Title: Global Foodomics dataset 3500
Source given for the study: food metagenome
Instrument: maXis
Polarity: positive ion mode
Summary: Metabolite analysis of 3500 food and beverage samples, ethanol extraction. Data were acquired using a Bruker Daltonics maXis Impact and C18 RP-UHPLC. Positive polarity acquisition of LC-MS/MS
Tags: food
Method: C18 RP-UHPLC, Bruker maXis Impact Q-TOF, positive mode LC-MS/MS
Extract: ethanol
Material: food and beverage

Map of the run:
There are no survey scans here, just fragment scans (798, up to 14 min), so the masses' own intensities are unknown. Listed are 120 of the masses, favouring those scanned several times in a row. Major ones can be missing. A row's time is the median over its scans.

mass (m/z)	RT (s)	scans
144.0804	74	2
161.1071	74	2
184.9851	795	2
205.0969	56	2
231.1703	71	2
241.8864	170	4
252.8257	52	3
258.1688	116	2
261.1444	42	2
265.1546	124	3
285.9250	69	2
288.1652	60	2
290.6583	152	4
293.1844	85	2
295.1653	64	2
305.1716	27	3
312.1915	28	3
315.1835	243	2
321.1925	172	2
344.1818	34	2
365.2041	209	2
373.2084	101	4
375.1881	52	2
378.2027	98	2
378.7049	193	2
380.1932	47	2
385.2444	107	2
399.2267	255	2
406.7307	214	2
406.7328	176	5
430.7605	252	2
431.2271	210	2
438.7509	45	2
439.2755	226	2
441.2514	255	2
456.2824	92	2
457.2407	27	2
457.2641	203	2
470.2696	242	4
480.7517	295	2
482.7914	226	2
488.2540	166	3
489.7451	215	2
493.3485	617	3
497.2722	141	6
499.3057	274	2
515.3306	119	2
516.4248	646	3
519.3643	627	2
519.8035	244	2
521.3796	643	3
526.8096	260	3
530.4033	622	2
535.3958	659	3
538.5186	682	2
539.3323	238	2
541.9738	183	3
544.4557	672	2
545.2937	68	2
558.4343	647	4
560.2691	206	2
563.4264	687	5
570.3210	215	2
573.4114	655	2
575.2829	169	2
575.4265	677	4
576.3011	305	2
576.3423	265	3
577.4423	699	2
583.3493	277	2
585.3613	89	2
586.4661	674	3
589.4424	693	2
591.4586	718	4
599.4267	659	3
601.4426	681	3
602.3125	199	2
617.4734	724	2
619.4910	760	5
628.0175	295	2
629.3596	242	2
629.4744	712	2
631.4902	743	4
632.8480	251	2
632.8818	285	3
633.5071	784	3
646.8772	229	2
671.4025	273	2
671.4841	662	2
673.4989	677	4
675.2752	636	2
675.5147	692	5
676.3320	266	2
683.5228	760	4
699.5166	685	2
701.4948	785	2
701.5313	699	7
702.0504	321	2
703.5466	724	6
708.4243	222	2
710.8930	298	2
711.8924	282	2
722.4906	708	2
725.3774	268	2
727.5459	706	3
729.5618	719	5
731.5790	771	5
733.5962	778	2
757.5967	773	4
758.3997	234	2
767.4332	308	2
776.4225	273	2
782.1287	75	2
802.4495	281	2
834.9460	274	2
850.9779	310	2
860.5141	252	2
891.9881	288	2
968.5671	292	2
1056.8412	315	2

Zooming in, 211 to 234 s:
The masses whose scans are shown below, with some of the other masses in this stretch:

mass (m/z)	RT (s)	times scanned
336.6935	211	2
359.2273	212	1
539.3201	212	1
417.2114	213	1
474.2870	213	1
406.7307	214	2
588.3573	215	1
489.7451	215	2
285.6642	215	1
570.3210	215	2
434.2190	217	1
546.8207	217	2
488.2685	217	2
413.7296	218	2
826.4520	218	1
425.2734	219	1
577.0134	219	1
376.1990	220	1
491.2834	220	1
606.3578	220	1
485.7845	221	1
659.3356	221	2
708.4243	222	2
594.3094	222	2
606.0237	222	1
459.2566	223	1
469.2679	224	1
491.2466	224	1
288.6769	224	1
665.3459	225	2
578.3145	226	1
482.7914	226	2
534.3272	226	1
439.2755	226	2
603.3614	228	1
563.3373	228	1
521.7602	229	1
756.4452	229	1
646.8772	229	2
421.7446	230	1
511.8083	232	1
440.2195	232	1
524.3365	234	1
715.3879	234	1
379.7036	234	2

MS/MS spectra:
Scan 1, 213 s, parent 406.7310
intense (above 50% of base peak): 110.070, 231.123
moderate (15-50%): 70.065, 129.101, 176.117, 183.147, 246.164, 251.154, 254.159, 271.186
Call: Low-mass fragments fit 110.070 C5H8N3+, 70.065 C4H8N+. Possible markers: 110.070 (histidine immonium), 70.065 (proline immonium). No confident formula. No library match.

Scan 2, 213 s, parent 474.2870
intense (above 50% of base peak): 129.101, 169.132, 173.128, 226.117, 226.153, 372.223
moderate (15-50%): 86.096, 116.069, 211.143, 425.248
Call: Low-mass fragments fit 116.069 C5H10NO2+, 86.096 C5H12N+. Possible markers: 86.096 (leucine or isoleucine immonium). No confident formula. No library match.

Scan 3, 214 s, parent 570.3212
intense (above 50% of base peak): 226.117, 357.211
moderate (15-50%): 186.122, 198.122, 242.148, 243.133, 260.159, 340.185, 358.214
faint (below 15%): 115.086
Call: C25H44N7O8+; most likely C25H43N7O8 as [M+H]+. No structure assigned. A better scan would help confirm this.
Peaks:
  m/z 357.211 C16H29N4O5+
  m/z 340.185 C16H26N3O5+
  m/z 260.159 C11H22N3O4+
  m/z 242.148 C11H20N3O3+
  m/z 226.117 C10H16N3O3+
  m/z 198.122 C9H16N3O2+
  m/z 186.122 C8H16N3O2+
  m/z 115.086 C5H11N2O+
Candidates for C25H43N7O8 [M+H]+, with the chance of each:
  CC(C)CC(NC(=O)C(CCC(N)=O)NC(=O)C1CCCN1C(=O)C(NC(=O)C(N)CC(N)=O)C(C)C)C(=O)O (in silico), p=0.09
  CCC(C)C(NC(=O)C(CCC(N)=O)NC(=O)C1CCCN1C(=O)C(NC(=O)C(N)CC(N)=O)C(C)C)C(=O)O (in silico), p=0.07
  something else, p=0.84

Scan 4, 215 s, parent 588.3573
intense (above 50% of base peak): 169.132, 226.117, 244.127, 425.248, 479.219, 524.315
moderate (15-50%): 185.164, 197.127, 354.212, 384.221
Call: No confident formula. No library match.

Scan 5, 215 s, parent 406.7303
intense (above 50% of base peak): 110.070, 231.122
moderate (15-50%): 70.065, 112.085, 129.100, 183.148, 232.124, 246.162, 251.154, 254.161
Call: Low-mass fragments fit 70.065 C4H8N+. Possible markers: 70.065 (proline immonium). No confident formula. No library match.

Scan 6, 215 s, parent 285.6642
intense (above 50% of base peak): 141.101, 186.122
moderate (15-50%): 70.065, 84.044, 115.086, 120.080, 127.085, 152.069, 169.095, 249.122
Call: Low-mass fragments fit 84.044 C4H6NO+, 70.065 C4H8N+. Possible markers: 84.044 (glutamate or glutamine fragment), 70.065 (proline immonium). No confident formula. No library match.

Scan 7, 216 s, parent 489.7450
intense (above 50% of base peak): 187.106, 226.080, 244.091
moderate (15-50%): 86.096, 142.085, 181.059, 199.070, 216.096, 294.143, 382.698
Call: Low-mass fragments fit 86.096 C5H12N+. Possible markers: 86.096 (leucine or isoleucine immonium). No confident formula. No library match.

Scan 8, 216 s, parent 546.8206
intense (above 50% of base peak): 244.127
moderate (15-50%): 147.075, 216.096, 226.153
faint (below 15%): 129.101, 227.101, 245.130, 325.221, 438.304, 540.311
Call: Low-mass fragments fit 147.075 C5H11N2O3+. No confident formula. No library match.

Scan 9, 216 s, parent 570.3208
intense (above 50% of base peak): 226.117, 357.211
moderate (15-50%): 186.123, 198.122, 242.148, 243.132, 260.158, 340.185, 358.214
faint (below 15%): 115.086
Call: Ion formula probably C25H44N7O8+. A better scan would help confirm this.
Peaks:
  m/z 340.185 C16H26N3O5+
  m/z 243.132 C11H19N2O4+
  m/z 226.117 C10H16N3O3+
  m/z 198.122 C9H16N3O2+
  m/z 186.123 C8H16N3O2+
  m/z 115.086 C5H11N2O+
Candidates for C25H43N7O8 [M+H]+, with the chance of each:
  CC(C)CC(NC(=O)C(CCC(N)=O)NC(=O)C1CCCN1C(=O)C(NC(=O)C(N)CC(N)=O)C(C)C)C(=O)O (in silico), p=0.07
  CCC(C)C(NC(=O)C(CCC(N)=O)NC(=O)C1CCCN1C(=O)C(NC(=O)C(N)CC(N)=O)C(C)C)C(=O)O (in silico), p=0.05
  something else, p=0.88

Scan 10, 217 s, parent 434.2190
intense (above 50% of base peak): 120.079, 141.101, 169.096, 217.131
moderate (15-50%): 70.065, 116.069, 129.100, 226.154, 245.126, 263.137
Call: Low-mass fragments fit 116.069 C5H10NO2+, 70.065 C4H8N+. Possible markers: 70.065 (proline immonium). No confident formula. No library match.

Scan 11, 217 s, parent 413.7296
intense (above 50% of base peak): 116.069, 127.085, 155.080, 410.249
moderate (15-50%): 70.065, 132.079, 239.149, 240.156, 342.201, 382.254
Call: Low-mass fragments fit 116.069 C5H10NO2+, 70.065 C4H8N+. Possible markers: 70.065 (proline immonium). No confident formula. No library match.

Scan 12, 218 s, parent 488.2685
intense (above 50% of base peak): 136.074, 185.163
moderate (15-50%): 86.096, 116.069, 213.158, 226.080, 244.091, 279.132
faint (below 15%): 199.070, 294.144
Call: C21H38N5O8+; most likely C21H37N5O8 as [M+H]+. No structure assigned. A better scan would help confirm this.
Peaks:
  m/z 294.144 C14H20N3O4+
  m/z 279.132 C14H19N2O4+
  m/z 244.091 C9H14N3O5+
  m/z 226.080 C9H12N3O4+
  m/z 199.070 C8H11N2O4+
  m/z 185.163 C10H21N2O+
  m/z 136.074 C8H10NO+
  m/z 86.096 C5H12N+

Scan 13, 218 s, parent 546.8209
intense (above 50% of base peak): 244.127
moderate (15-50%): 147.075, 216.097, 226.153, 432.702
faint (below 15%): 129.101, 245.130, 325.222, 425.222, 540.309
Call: Low-mass fragments fit 147.075 C5H11N2O3+. No confident formula. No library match.

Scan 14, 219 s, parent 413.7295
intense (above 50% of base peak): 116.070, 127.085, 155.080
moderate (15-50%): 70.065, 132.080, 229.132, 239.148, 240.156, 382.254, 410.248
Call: Low-mass fragments fit 116.070 C5H10NO2+, 70.065 C4H8N+. Possible markers: 70.065 (proline immonium). No confident formula. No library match.

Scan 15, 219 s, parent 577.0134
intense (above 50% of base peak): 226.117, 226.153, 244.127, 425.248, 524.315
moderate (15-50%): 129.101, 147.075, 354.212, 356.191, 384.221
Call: No confident formula. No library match.

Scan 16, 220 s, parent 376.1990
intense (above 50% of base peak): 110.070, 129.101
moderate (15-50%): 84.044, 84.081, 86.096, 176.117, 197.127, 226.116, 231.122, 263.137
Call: Low-mass fragments fit 110.070 C5H8N3+, 86.096 C5H12N+, 84.081 C5H10N+, 84.044 C4H6NO+. Possible markers: 110.070 (histidine immonium), 86.096 (leucine or isoleucine immonium), 84.081 (lysine or pipecolate immonium). No confident formula. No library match.

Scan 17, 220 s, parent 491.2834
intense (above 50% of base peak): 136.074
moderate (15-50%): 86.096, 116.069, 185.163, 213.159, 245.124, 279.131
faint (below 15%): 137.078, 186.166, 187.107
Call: C25H39N4O6+; most likely C25H38N4O6 as [M+H]+. No structure assigned. A better scan would help confirm this.
Peaks:
  m/z 279.131 C14H19N2O4+
  m/z 245.124 C9H17N4O4+
  m/z 213.159 C11H21N2O2+
  m/z 187.107 C8H15N2O3+
  m/z 185.163 C10H21N2O+
  m/z 86.096 C5H12N+
Candidates for C25H38N4O6 [M+H]+, with the chance of each:
  CCC(C)C(N)C(=O)N1CCCC1C(=O)NC(Cc1ccc(O)cc1)C(=O)NC(C(=O)O)C(C)C (in silico), p=0.08
  CC(C)CC(N)C(=O)N1CCCC1C(=O)NC(Cc1ccc(O)cc1)C(=O)NC(C(=O)O)C(C)C (in silico), p=0.06
  something else, p=0.86

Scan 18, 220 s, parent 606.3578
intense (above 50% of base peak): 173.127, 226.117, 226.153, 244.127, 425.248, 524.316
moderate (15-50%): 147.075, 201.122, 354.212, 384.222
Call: Low-mass fragments fit 147.075 C5H11N2O3+. No confident formula. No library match.

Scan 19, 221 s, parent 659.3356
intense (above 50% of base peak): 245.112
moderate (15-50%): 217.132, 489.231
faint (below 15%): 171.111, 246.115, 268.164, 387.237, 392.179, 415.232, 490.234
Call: Likely CC(NC(=O)C(N)C(C)C)C(=O)N1CCCC1C(=O)NC(Cc1ccccc1)C(=O)N1CCCC1C(=O)NC(CCC(=O)O)C(=O)O or a close isomer (C32H46N6O9, [M+H]+).
Peaks:
  m/z 268.164 C13H22N3O3+
  m/z 217.132 C13H17N2O+

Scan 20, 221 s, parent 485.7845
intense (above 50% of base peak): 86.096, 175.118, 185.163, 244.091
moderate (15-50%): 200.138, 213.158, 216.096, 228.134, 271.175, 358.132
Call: Low-mass fragments fit 86.096 C5H12N+. Possible markers: 86.096 (leucine or isoleucine immonium). No confident formula. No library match.

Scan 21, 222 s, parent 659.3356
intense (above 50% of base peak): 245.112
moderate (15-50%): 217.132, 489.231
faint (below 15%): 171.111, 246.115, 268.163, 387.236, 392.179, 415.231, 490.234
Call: Likely CC(NC(=O)C(N)C(C)C)C(=O)N1CCCC1C(=O)NC(Cc1ccccc1)C(=O)N1CCCC1C(=O)NC(CCC(=O)O)C(=O)O or a close isomer (C32H46N6O9, [M+H]+). Likely class: Carboxylic acids and derivatives.
Peaks:
  m/z 245.112 C10H17N2O5+
  m/z 217.132 C13H17N2O+

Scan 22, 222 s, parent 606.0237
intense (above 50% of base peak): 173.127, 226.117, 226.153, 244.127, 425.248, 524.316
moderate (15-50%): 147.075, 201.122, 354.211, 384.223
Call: No confident formula. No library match.

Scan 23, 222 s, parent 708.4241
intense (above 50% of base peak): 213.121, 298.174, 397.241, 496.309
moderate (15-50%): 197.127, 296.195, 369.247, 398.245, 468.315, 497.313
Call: Likely CC(C)C(NC(=O)C(NC(=O)C1CCCN1C(=O)C(N)C(C)O)C(C)C)C(=O)NC(C(=O)N1CCCC1C(=O)N1CCCC1C(=O)O)C(C)C or a close isomer (C34H57N7O9, [M+H]+). Likely class: Polypeptides.
Peaks:
  m/z 298.174 C14H24N3O4+
  m/z 296.195 C15H26N3O3+

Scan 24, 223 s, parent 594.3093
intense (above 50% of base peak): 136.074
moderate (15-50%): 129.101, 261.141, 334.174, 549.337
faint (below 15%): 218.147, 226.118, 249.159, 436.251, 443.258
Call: C28H44N5O9+; most likely C28H43N5O9 as [M+H]+. No structure assigned. Likely class: Polypeptides. A better scan would help confirm this.
Peaks:
  m/z 249.159 C14H21N2O2+
  m/z 226.118 C10H16N3O3+
  m/z 136.074 C6H8N4+•
  m/z 129.101 C6H13N2O+

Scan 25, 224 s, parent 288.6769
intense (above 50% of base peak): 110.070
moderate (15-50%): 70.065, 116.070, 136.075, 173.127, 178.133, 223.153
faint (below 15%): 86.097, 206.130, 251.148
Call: Low-mass fragments fit 86.097 C5H12N+, 70.065 C4H8N+. Possible markers: 70.065 (proline immonium). No confident formula. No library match.

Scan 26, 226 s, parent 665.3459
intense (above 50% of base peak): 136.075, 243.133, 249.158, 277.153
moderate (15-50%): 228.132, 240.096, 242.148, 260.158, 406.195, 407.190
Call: C31H49N6O10+; most likely C31H48N6O10 as [M+H]+. No structure assigned.
Peaks:
  m/z 277.153 C15H21N2O3+
  m/z 243.133 C11H19N2O4+
  m/z 240.096 C10H14N3O4+
  m/z 228.132 C10H18N3O3+
  m/z 136.075 C8H10NO+

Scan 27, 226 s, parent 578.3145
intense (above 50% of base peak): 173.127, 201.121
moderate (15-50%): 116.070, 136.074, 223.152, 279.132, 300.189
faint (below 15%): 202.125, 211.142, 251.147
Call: C28H44N5O8+; most likely C28H43N5O8 as [M+H]+. No structure assigned. Likely class: Carboxylic acids and derivatives.
Peaks:
  m/z 300.189 C14H26N3O4+
  m/z 279.132 C14H19N2O4+
  m/z 116.070 C5H10NO2+
Candidates for C28H43N5O8 [M+H]+, with the chance of each:
  CC(C)CC(NC(=O)C(N)CO)C(=O)NC(C(=O)NC(Cc1ccc(O)cc1)C(=O)N1CCCC1C(=O)O)C(C)C (in silico), p=0.10
  something else, p=0.90

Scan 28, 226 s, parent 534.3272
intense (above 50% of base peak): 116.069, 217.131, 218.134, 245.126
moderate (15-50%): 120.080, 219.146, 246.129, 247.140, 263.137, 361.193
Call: Low-mass fragments fit 120.080 C8H10N+, 116.069 C5H10NO2+. Possible markers: 120.080 (phenylalanine immonium). No confident formula. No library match.

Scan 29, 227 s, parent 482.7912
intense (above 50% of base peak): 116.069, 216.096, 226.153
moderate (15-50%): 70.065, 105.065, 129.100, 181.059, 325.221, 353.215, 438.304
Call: Low-mass fragments fit 116.069 C5H10NO2+, 105.065 C3H9N2O2+, 70.065 C4H8N+. Possible markers: 70.065 (proline immonium). No confident formula. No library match.

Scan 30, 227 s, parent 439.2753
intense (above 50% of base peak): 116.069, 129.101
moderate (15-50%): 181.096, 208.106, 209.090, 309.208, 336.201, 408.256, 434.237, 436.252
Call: Low-mass fragments fit 116.069 C5H10NO2+. No confident formula. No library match.

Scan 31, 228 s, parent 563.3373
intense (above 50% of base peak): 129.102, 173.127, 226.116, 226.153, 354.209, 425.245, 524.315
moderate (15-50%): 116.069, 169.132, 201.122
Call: No confident formula. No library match.

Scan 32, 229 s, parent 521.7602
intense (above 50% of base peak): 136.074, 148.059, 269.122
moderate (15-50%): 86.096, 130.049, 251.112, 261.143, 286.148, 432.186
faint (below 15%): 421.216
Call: Low-mass fragments fit 86.096 C5H12N+. Possible markers: 86.096 (leucine or isoleucine immonium). No confident formula. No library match.

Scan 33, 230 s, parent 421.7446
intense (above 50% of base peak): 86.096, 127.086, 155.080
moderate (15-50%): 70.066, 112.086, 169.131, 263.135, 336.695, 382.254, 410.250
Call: Low-mass fragments fit 86.096 C5H12N+, 70.066 C4H8N+. Possible markers: 86.096 (leucine or isoleucine immonium), 70.066 (proline immonium). No confident formula. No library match.

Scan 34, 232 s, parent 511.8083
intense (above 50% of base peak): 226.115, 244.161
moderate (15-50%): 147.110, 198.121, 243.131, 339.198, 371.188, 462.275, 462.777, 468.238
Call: No confident formula. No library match.

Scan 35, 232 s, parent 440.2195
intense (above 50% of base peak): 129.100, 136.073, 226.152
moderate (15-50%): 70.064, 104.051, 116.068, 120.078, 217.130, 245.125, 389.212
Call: Low-mass fragments fit 70.064 C4H8N+. Possible markers: 70.064 (proline immonium). No confident formula. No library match.

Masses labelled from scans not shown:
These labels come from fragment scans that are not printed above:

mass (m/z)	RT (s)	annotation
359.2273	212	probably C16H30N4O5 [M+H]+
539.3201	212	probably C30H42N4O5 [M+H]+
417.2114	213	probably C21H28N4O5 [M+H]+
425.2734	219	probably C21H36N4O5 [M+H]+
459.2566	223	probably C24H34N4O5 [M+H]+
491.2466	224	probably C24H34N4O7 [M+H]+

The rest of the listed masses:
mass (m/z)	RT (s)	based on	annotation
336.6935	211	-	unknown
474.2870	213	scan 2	unknown
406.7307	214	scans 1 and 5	unknown
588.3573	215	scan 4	unknown
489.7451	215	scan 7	unknown
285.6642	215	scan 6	unknown
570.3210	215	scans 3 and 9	probably C25H43N7O8 [M+H]+
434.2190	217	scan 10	unknown
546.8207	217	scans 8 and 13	unknown
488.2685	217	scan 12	probably C21H37N5O8 [M+H]+
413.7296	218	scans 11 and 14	unknown
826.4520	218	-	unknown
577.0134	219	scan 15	unknown
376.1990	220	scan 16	unknown
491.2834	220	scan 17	probably C25H38N4O6 [M+H]+
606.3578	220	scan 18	unknown
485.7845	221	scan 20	unknown
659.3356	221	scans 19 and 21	likely CC(NC(=O)C(N)C(C)C)C(=O)N1CCCC1C(=O)NC(Cc1ccccc1)C(=O)N1CCCC1C(=O)NC(CCC(=O)O)C(=O)O or an isomer, C32H46N6O9 [M+H]+
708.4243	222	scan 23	likely CC(C)C(NC(=O)C(NC(=O)C1CCCN1C(=O)C(N)C(C)O)C(C)C)C(=O)NC(C(=O)N1CCCC1C(=O)N1CCCC1C(=O)O)C(C)C or an isomer, C34H57N7O9 [M+H]+
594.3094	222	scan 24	probably C28H43N5O9 [M+H]+
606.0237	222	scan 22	unknown
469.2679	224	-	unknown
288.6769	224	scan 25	unknown
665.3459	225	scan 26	probably C31H48N6O10 [M+H]+
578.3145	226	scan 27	probably C28H43N5O8 [M+H]+
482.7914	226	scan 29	unknown
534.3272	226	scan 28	unknown
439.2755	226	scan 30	unknown
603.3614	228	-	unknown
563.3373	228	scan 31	unknown
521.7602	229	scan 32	unknown
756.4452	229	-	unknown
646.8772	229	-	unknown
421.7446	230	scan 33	unknown
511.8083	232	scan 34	unknown
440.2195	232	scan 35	unknown
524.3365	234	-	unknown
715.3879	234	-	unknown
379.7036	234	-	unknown